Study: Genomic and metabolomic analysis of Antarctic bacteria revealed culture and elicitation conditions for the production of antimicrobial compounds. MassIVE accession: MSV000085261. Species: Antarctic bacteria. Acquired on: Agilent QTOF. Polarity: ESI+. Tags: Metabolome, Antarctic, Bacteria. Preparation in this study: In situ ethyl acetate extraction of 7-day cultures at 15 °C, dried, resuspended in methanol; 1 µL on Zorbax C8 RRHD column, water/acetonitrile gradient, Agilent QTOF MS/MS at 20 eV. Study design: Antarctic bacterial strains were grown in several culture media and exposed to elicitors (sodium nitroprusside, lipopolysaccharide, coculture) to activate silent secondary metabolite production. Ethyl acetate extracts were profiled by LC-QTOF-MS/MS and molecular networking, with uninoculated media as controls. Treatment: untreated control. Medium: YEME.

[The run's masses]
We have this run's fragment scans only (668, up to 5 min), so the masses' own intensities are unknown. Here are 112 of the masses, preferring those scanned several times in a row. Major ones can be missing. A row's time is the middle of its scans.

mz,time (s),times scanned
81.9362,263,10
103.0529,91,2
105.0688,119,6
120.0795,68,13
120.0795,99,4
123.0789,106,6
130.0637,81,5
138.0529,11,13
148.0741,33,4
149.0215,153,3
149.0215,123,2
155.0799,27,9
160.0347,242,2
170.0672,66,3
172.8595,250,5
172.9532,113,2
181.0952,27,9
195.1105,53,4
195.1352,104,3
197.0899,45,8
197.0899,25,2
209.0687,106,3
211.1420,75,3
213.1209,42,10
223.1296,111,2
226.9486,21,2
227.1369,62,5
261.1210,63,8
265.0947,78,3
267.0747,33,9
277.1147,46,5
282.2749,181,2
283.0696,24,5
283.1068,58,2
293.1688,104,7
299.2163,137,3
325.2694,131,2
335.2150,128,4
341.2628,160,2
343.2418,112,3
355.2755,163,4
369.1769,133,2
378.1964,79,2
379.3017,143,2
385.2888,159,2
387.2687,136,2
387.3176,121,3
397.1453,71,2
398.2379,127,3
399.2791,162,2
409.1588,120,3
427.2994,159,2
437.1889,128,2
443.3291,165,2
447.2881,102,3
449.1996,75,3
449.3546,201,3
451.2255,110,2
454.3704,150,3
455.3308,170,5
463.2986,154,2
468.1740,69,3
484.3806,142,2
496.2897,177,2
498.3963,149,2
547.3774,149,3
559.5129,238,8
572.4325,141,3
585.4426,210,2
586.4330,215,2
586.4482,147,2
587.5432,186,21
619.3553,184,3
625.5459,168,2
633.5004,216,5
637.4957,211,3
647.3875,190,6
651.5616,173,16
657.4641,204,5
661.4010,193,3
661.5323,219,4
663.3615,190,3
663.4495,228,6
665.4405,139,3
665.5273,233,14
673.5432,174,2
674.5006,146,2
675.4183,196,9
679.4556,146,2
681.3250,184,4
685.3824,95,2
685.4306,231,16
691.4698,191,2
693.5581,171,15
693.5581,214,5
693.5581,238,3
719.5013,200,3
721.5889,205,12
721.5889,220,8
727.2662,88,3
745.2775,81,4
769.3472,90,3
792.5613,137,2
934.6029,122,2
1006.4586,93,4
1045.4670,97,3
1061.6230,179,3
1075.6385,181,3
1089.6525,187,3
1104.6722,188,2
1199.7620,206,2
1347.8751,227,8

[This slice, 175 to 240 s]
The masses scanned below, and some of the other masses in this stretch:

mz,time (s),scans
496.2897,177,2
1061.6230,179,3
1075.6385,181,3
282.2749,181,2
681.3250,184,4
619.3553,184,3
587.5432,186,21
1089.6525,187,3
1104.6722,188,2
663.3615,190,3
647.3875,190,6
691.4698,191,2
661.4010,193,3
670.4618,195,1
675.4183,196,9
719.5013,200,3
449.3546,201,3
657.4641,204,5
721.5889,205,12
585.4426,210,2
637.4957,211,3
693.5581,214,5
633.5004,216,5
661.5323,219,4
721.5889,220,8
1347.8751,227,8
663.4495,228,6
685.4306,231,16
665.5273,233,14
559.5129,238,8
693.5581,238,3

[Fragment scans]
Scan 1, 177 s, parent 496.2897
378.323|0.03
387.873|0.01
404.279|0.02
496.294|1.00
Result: Ion formula probably C28H44NNaO3P+. This ion alone may not settle the call. Confidence 0.77.

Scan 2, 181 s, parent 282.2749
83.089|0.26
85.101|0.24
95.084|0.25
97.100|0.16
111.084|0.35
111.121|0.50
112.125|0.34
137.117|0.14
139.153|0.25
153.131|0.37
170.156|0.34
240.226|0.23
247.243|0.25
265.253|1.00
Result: The ion is C18H36NO+. A better scan would help confirm this.

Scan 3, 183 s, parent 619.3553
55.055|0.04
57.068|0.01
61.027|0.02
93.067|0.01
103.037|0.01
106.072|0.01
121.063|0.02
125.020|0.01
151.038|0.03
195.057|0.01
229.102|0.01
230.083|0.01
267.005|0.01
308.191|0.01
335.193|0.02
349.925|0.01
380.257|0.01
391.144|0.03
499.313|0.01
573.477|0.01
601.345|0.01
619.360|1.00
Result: Mass differences fit H2O to 601.345. Small ions: 61.027 C2H5O2+, 57.068 C4H9+, 55.055 C4H7+.

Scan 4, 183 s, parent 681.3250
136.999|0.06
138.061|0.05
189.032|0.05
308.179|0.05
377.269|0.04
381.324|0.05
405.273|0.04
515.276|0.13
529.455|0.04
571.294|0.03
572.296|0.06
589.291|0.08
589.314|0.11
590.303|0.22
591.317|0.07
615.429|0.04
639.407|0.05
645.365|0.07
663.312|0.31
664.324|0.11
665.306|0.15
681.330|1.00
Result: Level 4: C37H43F3N4O5 | [M+H]+.
Peaks:
  681.330 precursor
  663.312 C37H42F3N4O4+ (loss of H2O)

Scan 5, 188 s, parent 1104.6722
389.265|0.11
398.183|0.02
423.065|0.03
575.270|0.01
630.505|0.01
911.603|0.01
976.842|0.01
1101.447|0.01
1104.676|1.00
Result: Ion formula probably C54H95N7NaO15+. This ion alone may not settle the call. Confidence 0.60.

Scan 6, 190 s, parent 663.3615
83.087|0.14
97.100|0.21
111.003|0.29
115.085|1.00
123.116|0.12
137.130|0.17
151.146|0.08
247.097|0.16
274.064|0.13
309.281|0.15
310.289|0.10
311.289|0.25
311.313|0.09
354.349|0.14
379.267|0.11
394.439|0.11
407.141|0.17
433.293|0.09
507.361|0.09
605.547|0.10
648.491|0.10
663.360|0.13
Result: Small ions: 115.085 C5H11N2O+, 97.100 C7H13+, 83.087 C6H11+.

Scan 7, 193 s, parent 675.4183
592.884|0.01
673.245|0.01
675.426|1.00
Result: Ion formula probably C40H60NaO7+. A better scan would help confirm this.

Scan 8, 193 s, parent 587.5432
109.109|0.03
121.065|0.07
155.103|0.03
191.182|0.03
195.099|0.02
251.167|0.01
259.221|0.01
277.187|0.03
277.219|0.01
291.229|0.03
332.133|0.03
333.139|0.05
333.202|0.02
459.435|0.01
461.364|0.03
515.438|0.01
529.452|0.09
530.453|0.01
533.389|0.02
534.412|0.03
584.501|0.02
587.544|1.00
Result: The ion is C36H72N2NaO2+. This ion alone may not settle the call.

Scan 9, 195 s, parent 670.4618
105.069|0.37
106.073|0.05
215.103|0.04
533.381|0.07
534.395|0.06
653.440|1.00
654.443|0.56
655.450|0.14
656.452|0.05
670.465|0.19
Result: Ion C40H64NO7+, likely [M+NH4]+ of C40H60O7; structure open. A better scan would help confirm this. Confidence 0.71.
Structure candidates for C40H60O7 [M+NH4]+, most likely first:
  CCCCCCCCCCCCCCCCCC(=O)OCC(O)C1OC(c2ccc(C)cc2)OC2COC(c3ccc(C)cc3)OC21, p=31%
  none of these, p=69%
Peaks:
  670.465 precursor
  653.440 C40H61O7+ (loss of NH3)
  534.395 C35H52NO3+
  533.381 C32H53O6+
  105.069 C8H9+

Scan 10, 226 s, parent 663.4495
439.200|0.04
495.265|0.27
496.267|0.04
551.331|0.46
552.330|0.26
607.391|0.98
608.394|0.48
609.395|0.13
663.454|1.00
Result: Neutral formula C42H63O4P ([M+H]+); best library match Tris(2,4-di-tert-butylphenyl)phosphate, SMILES CC(C)(C)c1ccc(OP(=O)(Oc2ccc(C(C)(C)C)cc2C(C)(C)C)Oc2ccc(C(C)(C)C)cc2C(C)(C)C)c(C(C)(C)C)c1. A positional isomer or stereoisomer could give the same spectrum.
Peaks:
  663.454 precursor
  607.391 C38H56O4P+ (loss of C4H8)
  551.331 C34H48O4P+
  495.265 C30H40O4P+
  439.200 C26H32O4P+

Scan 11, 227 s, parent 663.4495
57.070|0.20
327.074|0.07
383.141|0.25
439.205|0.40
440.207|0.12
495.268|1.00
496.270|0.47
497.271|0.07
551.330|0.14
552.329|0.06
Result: Level 3: C42H63O4P | [M+H]+ | Tris(2,4-di-tert-butylphenyl)phosphate or isomer | CC(C)(C)c1ccc(OP(=O)(Oc2ccc(C(C)(C)C)cc2C(C)(C)C)Oc2ccc(C(C)(C)C)cc2C(C)(C)C)c(C(C)(C)C)c1.
Peaks:
  551.330 C34H48O4P+
  495.268 C30H40O4P+
  439.205 C26H32O4P+
  383.141 C22H24O4P+
  327.074 C18H16O4P+

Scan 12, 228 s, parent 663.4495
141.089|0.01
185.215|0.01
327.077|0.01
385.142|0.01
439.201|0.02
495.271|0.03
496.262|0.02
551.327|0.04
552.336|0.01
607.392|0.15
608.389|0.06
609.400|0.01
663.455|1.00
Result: [M+H]+ of Tris(2,4-di-tert-butylphenyl)phosphate (C42H63O4P); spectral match. CC(C)(C)c1ccc(OP(=O)(Oc2ccc(C(C)(C)C)cc2C(C)(C)C)Oc2ccc(C(C)(C)C)cc2C(C)(C)C)c(C(C)(C)C)c1.
Peaks:
  663.455 precursor
  609.400 C38H58O4P+ (loss of C4H6)
  607.392 C38H56O4P+ (loss of C4H8)
  551.327 C34H48O4P+
  439.201 C26H32O4P+

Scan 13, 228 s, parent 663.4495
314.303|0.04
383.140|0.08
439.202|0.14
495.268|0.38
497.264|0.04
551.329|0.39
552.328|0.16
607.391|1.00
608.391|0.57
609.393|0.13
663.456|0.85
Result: [M+H]+, C42H63O4P, C(C)(C)(C)c1ccc(OP(=O)(Oc2ccc(C(C)(C)C)cc2C(C)(C)C)Oc2ccc(C(C)(C)C)cc2C(C)(C)C)c(C(C)(C)C)c1, Tris(2,4-di-tert-butylphenyl)phosphate [level 2].
Peaks:
  663.456 precursor
  607.391 C38H56O4P+ (loss of C4H8)
  551.329 C34H48O4P+
  495.268 C30H40O4P+
  439.202 C26H32O4P+
  383.140 C22H24O4P+

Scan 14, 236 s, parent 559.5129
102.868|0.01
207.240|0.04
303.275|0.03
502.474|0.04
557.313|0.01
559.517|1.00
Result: Ion C34H68N2NaO2+, likely [M+Na]+ of C34H68N2O2; structure open. This ion alone may not settle the call. Confidence 0.92.
Peaks:
  559.517 precursor
  303.275 C18H36N2Na+

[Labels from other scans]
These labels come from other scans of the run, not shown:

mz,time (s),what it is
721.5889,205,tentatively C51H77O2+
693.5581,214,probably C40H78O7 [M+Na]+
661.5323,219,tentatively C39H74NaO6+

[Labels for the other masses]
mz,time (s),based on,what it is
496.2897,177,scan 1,tentatively C28H44NNaO3P+
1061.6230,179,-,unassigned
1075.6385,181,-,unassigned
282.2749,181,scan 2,probably C18H36NO+
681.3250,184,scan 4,probably C37H43F3N4O5 [M+H]+
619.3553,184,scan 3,unassigned
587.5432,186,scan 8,probably C36H72N2NaO2+
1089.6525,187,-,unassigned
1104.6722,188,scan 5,tentatively C54H95N7NaO15+
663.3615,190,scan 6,unassigned
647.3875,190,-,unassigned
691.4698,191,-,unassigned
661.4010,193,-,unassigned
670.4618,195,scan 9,probably C40H60O7 [M+NH4]+
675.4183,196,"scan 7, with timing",probably [M+Na]+ of the molecule that gives 670.4618 (C40H60O7)
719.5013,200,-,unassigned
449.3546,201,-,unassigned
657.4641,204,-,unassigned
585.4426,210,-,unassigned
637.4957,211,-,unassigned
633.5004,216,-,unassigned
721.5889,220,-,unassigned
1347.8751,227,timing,"probably [2M+Na]+ of the molecule that gives 663.4495 (putatively Tris(2,4-di-tert-butylphenyl)phosphate), usually a lab contaminant"
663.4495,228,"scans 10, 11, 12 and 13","putatively Tris(2,4-di-tert-butylphenyl)phosphate, C42H63O4P [M+H]+, usually a lab contaminant"
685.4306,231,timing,"probably [M+Na]+ of the molecule that gives 663.4495 (putatively Tris(2,4-di-tert-butylphenyl)phosphate), usually a lab contaminant"
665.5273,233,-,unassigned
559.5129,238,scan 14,probably C34H68N2O2 [M+Na]+
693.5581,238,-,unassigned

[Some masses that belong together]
- At 195 s, 2 masses probably come from one molecule, C40H60O7: 670.4618 [M+NH4]+ and 675.4183 [M+Na]+.
- At 228 s, 3 masses probably come from one molecule, putatively Tris(2,4-di-tert-butylphenyl)phosphate (C42H63O4P), usually a lab contaminant: 663.4495 [M+H]+, 685.4306 [M+Na]+ and 1347.8751 [2M+Na]+.